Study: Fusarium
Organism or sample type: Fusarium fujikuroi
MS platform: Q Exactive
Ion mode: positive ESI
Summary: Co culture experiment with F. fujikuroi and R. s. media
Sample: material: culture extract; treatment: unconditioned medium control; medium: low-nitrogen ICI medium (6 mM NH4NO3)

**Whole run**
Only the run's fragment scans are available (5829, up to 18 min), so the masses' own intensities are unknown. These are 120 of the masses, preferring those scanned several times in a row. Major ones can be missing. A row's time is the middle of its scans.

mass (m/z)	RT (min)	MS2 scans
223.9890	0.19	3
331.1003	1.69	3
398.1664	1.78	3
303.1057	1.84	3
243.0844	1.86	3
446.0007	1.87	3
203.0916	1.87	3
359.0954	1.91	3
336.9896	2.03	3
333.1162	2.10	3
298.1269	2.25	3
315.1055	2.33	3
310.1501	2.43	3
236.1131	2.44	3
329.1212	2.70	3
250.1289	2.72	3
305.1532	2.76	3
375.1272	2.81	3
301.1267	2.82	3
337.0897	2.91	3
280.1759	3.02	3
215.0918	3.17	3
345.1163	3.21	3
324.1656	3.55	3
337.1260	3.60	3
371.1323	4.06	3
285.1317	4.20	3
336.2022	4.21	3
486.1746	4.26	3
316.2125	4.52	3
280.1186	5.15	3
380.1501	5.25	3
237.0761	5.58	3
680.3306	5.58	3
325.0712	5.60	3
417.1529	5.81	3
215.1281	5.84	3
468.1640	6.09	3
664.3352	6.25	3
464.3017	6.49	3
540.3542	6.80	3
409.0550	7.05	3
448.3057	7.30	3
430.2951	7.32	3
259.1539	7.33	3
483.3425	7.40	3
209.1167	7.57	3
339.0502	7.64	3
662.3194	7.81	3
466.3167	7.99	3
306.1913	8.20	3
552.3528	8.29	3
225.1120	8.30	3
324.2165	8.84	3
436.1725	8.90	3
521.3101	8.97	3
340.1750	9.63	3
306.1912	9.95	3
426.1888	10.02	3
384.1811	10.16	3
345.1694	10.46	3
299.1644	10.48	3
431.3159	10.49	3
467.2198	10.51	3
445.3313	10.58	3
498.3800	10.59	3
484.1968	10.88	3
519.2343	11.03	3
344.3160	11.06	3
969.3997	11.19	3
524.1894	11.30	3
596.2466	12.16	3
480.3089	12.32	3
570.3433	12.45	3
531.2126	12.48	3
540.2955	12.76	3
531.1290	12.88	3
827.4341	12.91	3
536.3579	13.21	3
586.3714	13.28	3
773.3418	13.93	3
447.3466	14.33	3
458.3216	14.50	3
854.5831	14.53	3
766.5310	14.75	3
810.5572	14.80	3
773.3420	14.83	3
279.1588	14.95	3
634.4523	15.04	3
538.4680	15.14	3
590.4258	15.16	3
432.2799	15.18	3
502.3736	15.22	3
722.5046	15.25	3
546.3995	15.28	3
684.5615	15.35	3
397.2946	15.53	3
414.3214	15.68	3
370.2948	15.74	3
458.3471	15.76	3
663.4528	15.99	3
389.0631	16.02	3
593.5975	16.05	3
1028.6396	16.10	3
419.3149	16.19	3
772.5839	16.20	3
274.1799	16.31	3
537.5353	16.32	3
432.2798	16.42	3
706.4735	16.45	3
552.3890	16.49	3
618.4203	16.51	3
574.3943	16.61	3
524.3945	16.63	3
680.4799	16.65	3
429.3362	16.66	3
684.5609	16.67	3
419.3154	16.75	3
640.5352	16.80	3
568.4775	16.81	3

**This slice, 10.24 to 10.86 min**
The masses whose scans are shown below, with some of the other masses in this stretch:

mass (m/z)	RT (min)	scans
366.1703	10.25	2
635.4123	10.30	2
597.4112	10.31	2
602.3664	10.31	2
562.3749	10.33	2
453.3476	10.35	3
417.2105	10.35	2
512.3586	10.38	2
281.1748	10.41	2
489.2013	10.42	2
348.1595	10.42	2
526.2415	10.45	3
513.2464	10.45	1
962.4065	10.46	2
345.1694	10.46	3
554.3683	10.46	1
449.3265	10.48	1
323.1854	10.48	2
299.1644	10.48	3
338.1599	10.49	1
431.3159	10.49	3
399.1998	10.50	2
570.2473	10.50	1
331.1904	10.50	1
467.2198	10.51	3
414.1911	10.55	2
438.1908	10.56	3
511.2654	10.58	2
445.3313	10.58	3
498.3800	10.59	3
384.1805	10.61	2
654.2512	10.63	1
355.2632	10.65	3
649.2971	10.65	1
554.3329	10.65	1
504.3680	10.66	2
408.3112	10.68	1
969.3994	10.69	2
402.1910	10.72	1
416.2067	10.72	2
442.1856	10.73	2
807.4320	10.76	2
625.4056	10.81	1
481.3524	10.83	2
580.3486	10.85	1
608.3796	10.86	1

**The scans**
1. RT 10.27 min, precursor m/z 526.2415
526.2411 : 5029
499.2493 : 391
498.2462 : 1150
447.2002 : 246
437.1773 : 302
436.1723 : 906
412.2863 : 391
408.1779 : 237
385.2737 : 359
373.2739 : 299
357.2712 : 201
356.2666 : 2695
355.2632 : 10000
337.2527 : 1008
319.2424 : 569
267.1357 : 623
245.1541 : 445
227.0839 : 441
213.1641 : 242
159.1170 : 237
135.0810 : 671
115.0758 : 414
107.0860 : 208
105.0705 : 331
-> Ion formula probably C27H37NNaO8+. This ion alone may not settle the call. Estimated probability 0.63.
Peak assignments: 115.0758 = C6H11O2+; 135.0810 = C9H11O+; 245.1541 = C16H21O2+; 267.1357 = C16H20NaO2+; 319.2424 = C24H31+; 436.1723 = C23H27NNaO6+ loss of C4H10O2; 498.2462 = C26H37NNaO7+ loss of CO; 526.2411 = precursor

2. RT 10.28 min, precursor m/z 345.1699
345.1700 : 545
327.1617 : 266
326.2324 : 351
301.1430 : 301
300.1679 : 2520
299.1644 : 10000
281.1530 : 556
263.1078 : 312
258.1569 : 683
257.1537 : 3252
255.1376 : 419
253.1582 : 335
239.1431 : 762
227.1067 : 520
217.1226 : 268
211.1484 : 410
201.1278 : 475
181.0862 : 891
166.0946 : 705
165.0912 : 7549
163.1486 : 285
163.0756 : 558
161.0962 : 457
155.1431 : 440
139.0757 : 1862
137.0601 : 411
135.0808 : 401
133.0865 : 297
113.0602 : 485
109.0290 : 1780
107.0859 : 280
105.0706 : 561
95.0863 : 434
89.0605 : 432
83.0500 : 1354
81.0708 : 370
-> Composition C20H25O5+; not identified further. Estimated probability 1.00.
Peak assignments: 83.0500 = C5H7O+; 95.0863 = C7H11+; 105.0706 = C8H9+; 109.0290 = C6H5O2+; 113.0602 = C6H9O2+; 135.0808 = C9H11O+; 137.0601 = C8H9O2+; 139.0757 = C8H11O2+; 155.1431 = C10H19O+ loss of C10H6O4; 161.0962 = C11H13O+ loss of C9H12O4; 163.0756 = C10H11O2+ loss of C10H14O3; 165.0912 = C10H13O2+ loss of C10H12O3; 181.0862 = C10H13O3+ loss of C10H12O2; 201.1278 = C14H17O+ loss of C6H8O4; 211.1484 = C16H19+ loss of C4H6O5; 227.1067 = C15H15O2+ loss of C5H10O3; 239.1431 = C17H19O+ loss of C3H6O4; 255.1376 = C17H19O2+ loss of C3H6O3; 257.1537 = C17H21O2+ loss of C3H4O3; 299.1644 = C19H23O3+ loss of CH2O2; 345.1700 = precursor

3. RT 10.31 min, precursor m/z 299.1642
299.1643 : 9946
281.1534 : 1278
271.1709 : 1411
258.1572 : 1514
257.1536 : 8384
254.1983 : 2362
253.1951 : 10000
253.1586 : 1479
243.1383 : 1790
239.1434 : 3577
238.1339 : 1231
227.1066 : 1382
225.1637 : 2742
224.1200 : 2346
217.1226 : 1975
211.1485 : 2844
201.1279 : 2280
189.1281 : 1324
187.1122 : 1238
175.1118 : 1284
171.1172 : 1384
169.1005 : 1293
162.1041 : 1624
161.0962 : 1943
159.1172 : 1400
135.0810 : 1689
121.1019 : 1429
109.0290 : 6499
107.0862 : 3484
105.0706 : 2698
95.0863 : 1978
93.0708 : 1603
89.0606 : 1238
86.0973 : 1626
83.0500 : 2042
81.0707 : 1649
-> Precursor loses C2H2O to 257.1536, CH2O2 to 253.1586, C2H4O2 to 239.1434, C2H2O3 to 225.1637. Low-mass fragments fit 171.1172 C13H15+, 159.1172 C12H15+, 135.0810 C9H11O+, 121.1019 C9H13+, 109.0290 C6H5O2+, 107.0862 C8H11+, 105.0706 C8H9+, 95.0863 C7H11+, 93.0708 C7H9+, 89.0606 C4H9O2+, 86.0973 C5H12N+, 83.0500 C5H7O+, 81.0707 C6H9+. Often a marker: 86.0973 (leucine or isoleucine immonium); isomers are possible.

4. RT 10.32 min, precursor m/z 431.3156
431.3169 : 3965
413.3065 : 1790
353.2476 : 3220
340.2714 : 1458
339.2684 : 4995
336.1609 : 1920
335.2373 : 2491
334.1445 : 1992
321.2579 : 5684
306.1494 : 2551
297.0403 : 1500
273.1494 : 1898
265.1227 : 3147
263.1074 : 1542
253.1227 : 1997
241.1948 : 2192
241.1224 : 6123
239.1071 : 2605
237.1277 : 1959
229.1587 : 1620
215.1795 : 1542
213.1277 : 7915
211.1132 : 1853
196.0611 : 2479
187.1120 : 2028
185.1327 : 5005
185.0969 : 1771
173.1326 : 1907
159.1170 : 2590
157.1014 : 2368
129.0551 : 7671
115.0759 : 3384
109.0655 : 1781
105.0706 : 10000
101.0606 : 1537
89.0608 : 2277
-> Composition C27H43O4+; not identified further. Estimated probability 0.93.
Peak assignments: 101.0606 = C5H9O2+; 105.0706 = C8H9+; 109.0655 = C7H9O+; 115.0759 = C6H11O2+; 129.0551 = C6H9O3+; 157.1014 = C12H13+; 159.1170 = C12H15+; 173.1326 = C13H17+; 185.0969 = C13H13O+; 185.1327 = C14H17+; 187.1120 = C13H15O+; 211.1132 = C15H15O+; 213.1277 = C15H17O+; 215.1795 = C16H23+; 229.1587 = C16H21O+; 237.1277 = C17H17O+; 241.1948 = C18H25+ loss of C9H18O4; 273.1494 = C17H21O3+ loss of C10H22O; 321.2579 = C24H33+; 335.2373 = C24H31O+; 339.2684 = C24H35O+ loss of C3H8O3; 353.2476 = C24H33O2+; 413.3065 = C27H41O3+ loss of H2O; 431.3169 = precursor

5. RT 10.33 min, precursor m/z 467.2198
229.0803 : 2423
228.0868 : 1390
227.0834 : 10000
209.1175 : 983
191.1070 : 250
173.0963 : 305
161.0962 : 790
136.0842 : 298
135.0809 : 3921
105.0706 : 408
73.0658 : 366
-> Composition C25H36ClO6+; not identified further. Estimated probability 0.96. Likely class: Benzene and substituted derivatives.
Peak assignments: 105.0706 = C8H9+; 135.0809 = C9H11O+; 161.0962 = C11H13O+; 209.1175 = C12H17O3+; 227.0834 = C12H16ClO2+

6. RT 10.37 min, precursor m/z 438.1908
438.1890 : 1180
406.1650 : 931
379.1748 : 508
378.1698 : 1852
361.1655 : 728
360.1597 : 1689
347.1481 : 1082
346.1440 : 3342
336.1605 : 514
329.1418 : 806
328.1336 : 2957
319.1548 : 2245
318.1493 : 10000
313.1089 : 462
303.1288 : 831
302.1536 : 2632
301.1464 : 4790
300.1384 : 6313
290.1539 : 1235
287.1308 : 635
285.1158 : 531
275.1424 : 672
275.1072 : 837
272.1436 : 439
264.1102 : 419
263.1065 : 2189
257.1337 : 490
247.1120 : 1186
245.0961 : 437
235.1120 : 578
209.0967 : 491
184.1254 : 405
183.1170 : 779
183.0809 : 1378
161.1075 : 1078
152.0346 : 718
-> C25H28NO6+; most likely C25H27NO6 as [M+H]+. No structure assigned. Estimated probability 0.93.
Peak assignments: 152.0346 = C7H6NO3+; 183.0809 = C13H11O+; 183.1170 = C14H15+; 209.0967 = C15H13O+; 235.1120 = C17H15O+; 245.0961 = C18H13O+ loss of C7H15NO5; 247.1120 = C18H15O+ loss of C7H13NO5; 257.1337 = C20H17+ loss of C5H11NO6; 263.1065 = C18H15O2+ loss of C7H13NO4; 272.1436 = C20H18N+ loss of C5H10O6; 275.1072 = C19H15O2+ loss of C6H13NO4; 290.1539 = C20H20NO+ loss of C5H8O5; 300.1384 = C21H18NO+ loss of C4H10O5; 301.1464 = C21H19NO+•; 302.1536 = C21H20NO+ loss of C4H8O5; 313.1089 = C18H17O5+ loss of C7H11NO; 318.1493 = C21H20NO2+ loss of C4H8O4; 328.1336 = C22H18NO2+; 336.1605 = C21H22NO3+ loss of C4H6O3; 346.1440 = C22H20NO3+ loss of C3H8O3; 360.1597 = C23H22NO3+ loss of C2H6O3; 378.1698 = C23H24NO4+ loss of C2H4O2; 406.1650 = C24H24NO5+ loss of CH4O; 438.1890 = precursor

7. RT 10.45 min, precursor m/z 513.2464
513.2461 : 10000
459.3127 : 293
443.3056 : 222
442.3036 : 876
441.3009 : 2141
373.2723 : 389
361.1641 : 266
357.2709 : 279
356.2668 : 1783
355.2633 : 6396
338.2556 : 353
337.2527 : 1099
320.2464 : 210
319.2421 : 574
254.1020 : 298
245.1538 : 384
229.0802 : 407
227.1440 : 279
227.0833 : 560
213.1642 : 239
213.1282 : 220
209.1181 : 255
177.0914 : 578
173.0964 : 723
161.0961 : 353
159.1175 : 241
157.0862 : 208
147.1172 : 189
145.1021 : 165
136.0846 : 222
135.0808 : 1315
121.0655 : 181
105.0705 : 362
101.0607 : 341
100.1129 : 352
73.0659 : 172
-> C27H38NaO8+; most likely C27H38O8 as [M+Na]+. No structure assigned. Estimated probability 0.73.
Peak assignments: 101.0607 = C5H9O2+; 105.0705 = C8H9+; 135.0808 = C9H11O+; 161.0961 = C11H13O+; 173.0964 = C12H13O+; 177.0914 = C11H13O2+; 227.1440 = C16H19O+; 245.1538 = C16H21O2+; 513.2461 = precursor

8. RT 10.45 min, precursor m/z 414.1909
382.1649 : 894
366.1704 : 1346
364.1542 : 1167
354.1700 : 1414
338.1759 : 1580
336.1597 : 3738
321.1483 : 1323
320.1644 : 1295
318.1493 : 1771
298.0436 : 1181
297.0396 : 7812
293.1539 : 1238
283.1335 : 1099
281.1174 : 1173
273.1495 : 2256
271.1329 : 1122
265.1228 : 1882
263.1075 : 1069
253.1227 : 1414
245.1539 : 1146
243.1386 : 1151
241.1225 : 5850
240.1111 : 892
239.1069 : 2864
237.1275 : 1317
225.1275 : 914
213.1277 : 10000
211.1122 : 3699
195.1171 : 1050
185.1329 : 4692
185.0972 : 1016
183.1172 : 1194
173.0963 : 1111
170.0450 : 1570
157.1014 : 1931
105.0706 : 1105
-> C23H28NO6+; most likely C23H27NO6 as [M+H]+. No structure assigned. Estimated probability 0.81.
Peak assignments: 105.0706 = C8H9+; 157.1014 = C12H13+; 170.0450 = C7H8NO4+; 173.0963 = C12H13O+; 183.1172 = C14H15+; 185.0972 = C13H13O+; 185.1329 = C14H17+; 195.1171 = C15H15+; 211.1122 = C15H15O+; 213.1277 = C15H17O+; 225.1275 = C16H17O+ loss of C7H11NO5; 237.1275 = C17H17O+ loss of C6H11NO5; 239.1069 = C16H15O2+ loss of C7H13NO4; 241.1225 = C16H17O2+ loss of C7H11NO4; 243.1386 = C16H19O2+ loss of C7H9NO4; 245.1539 = C16H21O2+ loss of C7H7NO4; 253.1227 = C17H17O2+ loss of C6H11NO4; 263.1075 = C18H15O2+ loss of C5H13NO4; 265.1228 = C18H17O2+ loss of C5H11NO4; 271.1329 = C17H19O3+ loss of C6H9NO3; 273.1495 = C17H21O3+ loss of C6H7NO3; 281.1174 = C18H17O3+ loss of C5H11NO3; 283.1335 = C18H19O3+ loss of C5H9NO3; 293.1539 = C20H21O2+ loss of C3H7NO4; 318.1493 = C21H20NO2+; 320.1644 = C21H22NO2+ loss of C2H6O4; 321.1483 = C21H21O3+ loss of C2H7NO3; 336.1597 = C21H22NO3+ loss of C2H6O3; 338.1759 = C21H24NO3+ loss of C2H4O3; 354.1700 = C21H24NO4+ loss of C2H4O2; 364.1542 = C22H22NO4+; 366.1704 = C22H24NO4+ loss of CH4O2; 382.1649 = C22H24NO5+ loss of CH4O

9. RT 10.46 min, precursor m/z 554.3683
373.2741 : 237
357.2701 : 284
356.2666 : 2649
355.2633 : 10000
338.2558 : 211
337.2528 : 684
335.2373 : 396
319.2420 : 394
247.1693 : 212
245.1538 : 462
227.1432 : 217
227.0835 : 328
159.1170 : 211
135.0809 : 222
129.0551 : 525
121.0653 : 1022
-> Low-mass fragments fit 129.0551 C6H9O3+, 121.0653 C8H9O+.

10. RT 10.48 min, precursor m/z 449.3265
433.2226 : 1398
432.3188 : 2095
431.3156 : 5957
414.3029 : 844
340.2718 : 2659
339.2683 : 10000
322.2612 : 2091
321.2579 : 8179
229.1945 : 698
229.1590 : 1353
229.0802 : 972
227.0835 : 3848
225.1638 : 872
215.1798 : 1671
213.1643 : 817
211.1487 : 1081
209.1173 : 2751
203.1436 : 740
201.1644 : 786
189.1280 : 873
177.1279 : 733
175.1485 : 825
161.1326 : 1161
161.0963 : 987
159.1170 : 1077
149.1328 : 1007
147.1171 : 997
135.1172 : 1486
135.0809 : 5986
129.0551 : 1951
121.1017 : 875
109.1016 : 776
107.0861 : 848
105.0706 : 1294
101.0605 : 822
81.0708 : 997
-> Ion formula probably C27H45O5+. Estimated probability 0.79. Likely class: Steroids and steroid derivatives.
Peak assignments: 81.0708 = C6H9+; 101.0605 = C5H9O2+; 105.0706 = C8H9+; 107.0861 = C8H11+; 109.1016 = C8H13+; 121.1017 = C9H13+; 129.0551 = C6H9O3+; 135.0809 = C9H11O+; 135.1172 = C10H15+; 147.1171 = C11H15+; 149.1328 = C11H17+; 159.1170 = C12H15+; 161.0963 = C11H13O+; 161.1326 = C12H17+; 175.1485 = C13H19+; 177.1279 = C12H17O+; 189.1280 = C13H17O+; 201.1644 = C15H21+; 203.1436 = C14H19O+; 209.1173 = C12H17O3+; 211.1487 = C16H19+; 213.1643 = C16H21+; 215.1798 = C16H23+; 225.1638 = C17H21+; 229.1590 = C16H21O+; 321.2579 = C24H33+; 339.2683 = C24H35O+; 431.3156 = C27H43O4+ loss of H2O

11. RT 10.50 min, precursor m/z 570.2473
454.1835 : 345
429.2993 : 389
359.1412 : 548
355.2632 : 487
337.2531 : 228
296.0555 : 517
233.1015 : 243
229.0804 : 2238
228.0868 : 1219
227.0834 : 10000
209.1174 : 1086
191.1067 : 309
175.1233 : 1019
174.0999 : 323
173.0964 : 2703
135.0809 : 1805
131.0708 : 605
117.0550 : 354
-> Low-mass fragments fit 135.0809 C9H11O+, 131.0708 C6H11O3+. Candidate ion formulas, none certain: C26H40N3O9S+ 0.12.

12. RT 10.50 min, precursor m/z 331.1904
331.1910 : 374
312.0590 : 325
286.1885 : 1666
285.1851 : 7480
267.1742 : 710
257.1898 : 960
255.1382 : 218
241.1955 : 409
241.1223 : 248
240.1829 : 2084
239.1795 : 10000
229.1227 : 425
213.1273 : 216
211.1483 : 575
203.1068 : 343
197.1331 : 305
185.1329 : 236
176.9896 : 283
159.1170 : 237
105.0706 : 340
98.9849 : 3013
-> C20H27O4+; most likely C20H26O4 as [M+H]+. No structure assigned. Estimated probability 0.83.
Peak assignments: 211.1483 = C16H19+ loss of C4H8O4; 229.1227 = C15H17O2+ loss of C5H10O2; 239.1795 = C18H23+ loss of C2H4O4; 241.1955 = C18H25+ loss of C2H2O4; 257.1898 = C18H25O+ loss of C2H2O3; 267.1742 = C19H23O+ loss of CH2O2 + H2O; 285.1851 = C19H25O2+ loss of CH2O2; 331.1910 = precursor

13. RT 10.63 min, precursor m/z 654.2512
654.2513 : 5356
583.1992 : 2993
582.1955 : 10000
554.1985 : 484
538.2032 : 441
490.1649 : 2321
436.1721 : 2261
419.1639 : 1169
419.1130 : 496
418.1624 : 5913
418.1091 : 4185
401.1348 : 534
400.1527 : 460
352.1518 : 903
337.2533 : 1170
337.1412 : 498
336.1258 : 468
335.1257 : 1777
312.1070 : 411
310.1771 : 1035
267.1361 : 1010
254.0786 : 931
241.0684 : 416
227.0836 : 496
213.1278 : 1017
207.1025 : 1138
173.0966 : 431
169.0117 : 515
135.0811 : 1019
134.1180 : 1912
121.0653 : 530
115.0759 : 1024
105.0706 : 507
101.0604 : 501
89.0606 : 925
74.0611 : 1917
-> Low-mass fragments fit 135.0811 C9H11O+, 134.1180 C6H16NO2+, 121.0653 C8H9O+, 115.0759 C6H11O2+, 105.0706 C8H9+, 101.0604 C5H9O2+, 89.0606 C4H9O2+, 74.0611 C3H8NO+. Candidate ion formulas, none certain: C32H41NNaO12+ 0.10.

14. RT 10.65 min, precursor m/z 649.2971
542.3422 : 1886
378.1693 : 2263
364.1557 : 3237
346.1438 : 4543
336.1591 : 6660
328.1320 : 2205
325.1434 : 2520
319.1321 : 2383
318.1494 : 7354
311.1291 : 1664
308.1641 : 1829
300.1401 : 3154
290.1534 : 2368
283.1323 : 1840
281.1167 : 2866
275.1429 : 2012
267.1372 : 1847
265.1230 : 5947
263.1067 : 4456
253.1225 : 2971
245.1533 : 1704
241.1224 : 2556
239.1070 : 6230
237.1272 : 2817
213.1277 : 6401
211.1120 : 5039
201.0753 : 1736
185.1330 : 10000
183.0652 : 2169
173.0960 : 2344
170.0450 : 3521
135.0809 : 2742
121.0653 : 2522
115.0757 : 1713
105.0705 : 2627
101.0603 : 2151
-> Low-mass fragments fit 135.0809 C9H11O+, 121.0653 C8H9O+, 115.0757 C6H11O2+, 105.0705 C8H9+, 101.0603 C5H9O2+. Candidate ion formulas, none certain: C32H45N2O12+ 0.21.

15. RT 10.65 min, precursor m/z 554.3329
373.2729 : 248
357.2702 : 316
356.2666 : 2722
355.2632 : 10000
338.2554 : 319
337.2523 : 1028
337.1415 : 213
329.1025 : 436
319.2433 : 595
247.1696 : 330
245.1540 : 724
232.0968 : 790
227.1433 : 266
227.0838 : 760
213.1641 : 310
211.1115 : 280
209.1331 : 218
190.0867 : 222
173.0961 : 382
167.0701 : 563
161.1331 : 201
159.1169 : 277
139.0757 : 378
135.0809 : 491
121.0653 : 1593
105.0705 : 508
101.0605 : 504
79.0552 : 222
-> Formula C29H44O9 ([M+NH4]+), rings plus double bonds: 8. No structure assigned.
Peak assignments: 101.0605 = C5H9O2+; 105.0705 = C8H9+; 121.0653 = C8H9O+; 135.0809 = C9H11O+; 167.0701 = C9H11O3+; 232.0968 = C13H14NO3+; 245.1540 = C16H21O2+; 355.2632 = C24H35O2+ loss of C5H13NO7

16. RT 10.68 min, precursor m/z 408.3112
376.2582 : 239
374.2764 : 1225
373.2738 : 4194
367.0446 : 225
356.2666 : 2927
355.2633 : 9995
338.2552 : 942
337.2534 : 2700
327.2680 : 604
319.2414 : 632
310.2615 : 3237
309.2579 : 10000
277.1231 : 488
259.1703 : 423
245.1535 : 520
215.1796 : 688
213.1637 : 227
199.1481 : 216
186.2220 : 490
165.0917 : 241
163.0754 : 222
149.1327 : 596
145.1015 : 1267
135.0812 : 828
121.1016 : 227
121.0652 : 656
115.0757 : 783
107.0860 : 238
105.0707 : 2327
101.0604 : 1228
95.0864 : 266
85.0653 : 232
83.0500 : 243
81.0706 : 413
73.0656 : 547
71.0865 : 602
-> Tentatively 12-Ketolithocholic acid, CC(CCC(=O)O)C1CCC2C3CCC4CC(O)CCC4(C)C3CC(=O)C12C (C24H38O4, [M+NH4]+). Estimated probability 0.55.
Peak assignments: 71.0865 = C5H11+; 73.0656 = C4H9O+; 81.0706 = C6H9+; 101.0604 = C5H9O2+; 105.0707 = C8H9+; 115.0757 = C6H11O2+; 121.0652 = C8H9O+; 135.0812 = C9H11O+; 145.1015 = C11H13+; 149.1327 = C11H17+; 186.2220 = C12H28N+; 215.1796 = C16H23+ loss of C8H19NO4; 309.2579 = C23H33+; 327.2680 = C23H35O+; 337.2534 = C24H33O+; 355.2633 = C24H35O2+ loss of 2 H2O + NH3; 373.2738 = C24H37O3+ loss of H2O + NH3
Candidates for C24H38O4 [M+NH4]+, with the chance of each: 12-Ketolithocholic acid, CC(CCC(=O)O)C1CCC2C3CCC4CC(O)CCC4(C)C3CC(=O)C12C (0.55); 7beta-Hydroxy-12-oxo-5beta-cholan-24-oic Acid, CC(CCC(=O)O)C1CCC2C3C(O)CC4CCCCC4(C)C3CC(=O)C12C (0.07); 3a,7k-chenodeoxy-cholic-acid, CC(CCC(=O)O)C1CCC2C3C(=O)CC4CC(O)CCC4(C)C3CCC12C (0.06); something else (0.32)

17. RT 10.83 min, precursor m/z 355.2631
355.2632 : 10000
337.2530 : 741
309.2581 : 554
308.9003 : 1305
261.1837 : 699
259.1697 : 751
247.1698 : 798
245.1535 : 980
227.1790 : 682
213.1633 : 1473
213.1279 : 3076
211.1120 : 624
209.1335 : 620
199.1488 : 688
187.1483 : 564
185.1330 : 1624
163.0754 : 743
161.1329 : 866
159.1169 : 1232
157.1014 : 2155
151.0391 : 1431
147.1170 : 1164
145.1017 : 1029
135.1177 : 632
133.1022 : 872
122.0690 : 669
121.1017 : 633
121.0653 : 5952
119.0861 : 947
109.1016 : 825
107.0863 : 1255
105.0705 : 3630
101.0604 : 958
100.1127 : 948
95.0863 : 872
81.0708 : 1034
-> Composition C24H35O2+; not identified further. Estimated probability 1.00. Likely class: Steroids and steroid derivatives. May be an in-source fragment.
Peak assignments: 81.0708 = C6H9+; 95.0863 = C7H11+; 101.0604 = C5H9O2+; 105.0705 = C8H9+; 107.0863 = C8H11+; 109.1016 = C8H13+; 119.0861 = C9H11+; 121.0653 = C8H9O+; 121.1017 = C9H13+; 133.1022 = C10H13+; 135.1177 = C10H15+; 145.1017 = C11H13+; 147.1170 = C11H15+; 157.1014 = C12H13+ loss of C12H22O2; 159.1169 = C12H15+ loss of C12H20O2; 161.1329 = C12H17+ loss of C12H18O2; 163.0754 = C10H11O2+ loss of C14H24; 185.1330 = C14H17+ loss of C10H18O2; 187.1483 = C14H19+ loss of C10H16O2; 199.1488 = C15H19+ loss of C9H16O2; 209.1335 = C16H17+ loss of C8H18O2; 211.1120 = C15H15O+ loss of C9H20O; 213.1279 = C15H17O+ loss of C9H18O; 227.1790 = C17H23+ loss of C7H12O2; 245.1535 = C16H21O2+ loss of C8H14; 247.1698 = C16H23O2+ loss of C8H12; 259.1697 = C17H23O2+ loss of C7H12; 309.2581 = C23H33+ loss of CH2O2; 337.2530 = C24H33O+ loss of H2O; 355.2632 = precursor

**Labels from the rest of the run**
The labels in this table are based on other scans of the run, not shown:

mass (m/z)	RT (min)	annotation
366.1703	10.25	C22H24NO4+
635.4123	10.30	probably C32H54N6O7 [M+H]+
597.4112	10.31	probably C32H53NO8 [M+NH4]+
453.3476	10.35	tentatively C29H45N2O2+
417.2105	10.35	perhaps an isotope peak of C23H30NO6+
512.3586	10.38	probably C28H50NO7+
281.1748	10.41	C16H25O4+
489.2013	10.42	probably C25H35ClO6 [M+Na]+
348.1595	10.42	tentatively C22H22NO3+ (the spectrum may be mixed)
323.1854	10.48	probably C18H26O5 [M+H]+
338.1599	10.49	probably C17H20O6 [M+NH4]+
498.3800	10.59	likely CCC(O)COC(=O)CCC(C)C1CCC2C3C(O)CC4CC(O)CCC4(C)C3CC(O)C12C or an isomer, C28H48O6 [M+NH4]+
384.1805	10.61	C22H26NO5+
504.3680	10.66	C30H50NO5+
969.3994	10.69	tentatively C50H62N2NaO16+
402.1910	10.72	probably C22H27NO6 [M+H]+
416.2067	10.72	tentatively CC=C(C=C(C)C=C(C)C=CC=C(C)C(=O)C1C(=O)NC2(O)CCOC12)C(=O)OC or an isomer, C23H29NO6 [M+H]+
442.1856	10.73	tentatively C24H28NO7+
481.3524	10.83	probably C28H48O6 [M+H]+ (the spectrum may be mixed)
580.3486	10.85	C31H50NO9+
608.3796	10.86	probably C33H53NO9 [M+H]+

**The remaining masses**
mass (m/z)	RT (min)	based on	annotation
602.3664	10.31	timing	probably [M+Na]+ of the molecule that gives 597.4112 (C32H53NO8)
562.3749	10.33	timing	probably [M+H-H2O]+ of the molecule that gives 597.4112 (C32H53NO8)
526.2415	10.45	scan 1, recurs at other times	tentatively C27H37NNaO8+ (perhaps background, or a peak's tail)
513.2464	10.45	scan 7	probably C27H38O8 [M+Na]+
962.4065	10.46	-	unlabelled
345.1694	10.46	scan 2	C20H25O5+
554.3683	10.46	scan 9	unlabelled
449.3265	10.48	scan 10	tentatively C27H45O5+
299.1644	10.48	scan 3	unlabelled
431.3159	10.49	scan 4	C27H43O4+
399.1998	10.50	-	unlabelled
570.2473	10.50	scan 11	unlabelled
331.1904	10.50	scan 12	probably C20H26O4 [M+H]+
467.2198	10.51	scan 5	C25H36ClO6+
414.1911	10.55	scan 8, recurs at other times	probably C23H27NO6 [M+H]+ (perhaps background, or a peak's tail)
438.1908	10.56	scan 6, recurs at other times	probably C25H27NO6 [M+H]+ (perhaps background, or a peak's tail)
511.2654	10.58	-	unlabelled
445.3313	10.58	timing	probably [M+H-2H2O]+ of the molecule that gives 498.3800 (C28H48O6)
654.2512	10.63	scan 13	unlabelled
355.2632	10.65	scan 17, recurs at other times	C24H35O2+ (perhaps background, or a peak's tail)
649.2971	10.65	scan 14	unlabelled
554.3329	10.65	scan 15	probably C29H44O9 [M+NH4]+
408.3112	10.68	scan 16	tentatively 12-Ketolithocholic acid, C24H38O4 [M+NH4]+
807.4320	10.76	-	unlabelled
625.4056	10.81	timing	probably [M+NH4]+ of the molecule that gives 608.3796 (C33H53NO9)

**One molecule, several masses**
- At 10.31 min, 3 masses probably come from one molecule, C32H53NO8: 597.4112 [M+NH4]+, 602.3664 [M+Na]+ and 562.3749 [M+H-H2O]+.
- At 10.59 min, 2 masses probably come from one molecule, likely CCC(O)COC(=O)CCC(C)C1CCC2C3C(O)CC4CC(O)CCC4(C)C3CC(O)C12C or an isomer (C28H48O6): 498.3800 [M+NH4]+ and 445.3313 [M+H-2H2O]+.
- At 10.86 min, 2 masses probably come from one molecule, C33H53NO9: 608.3796 [M+H]+ and 625.4056 [M+NH4]+.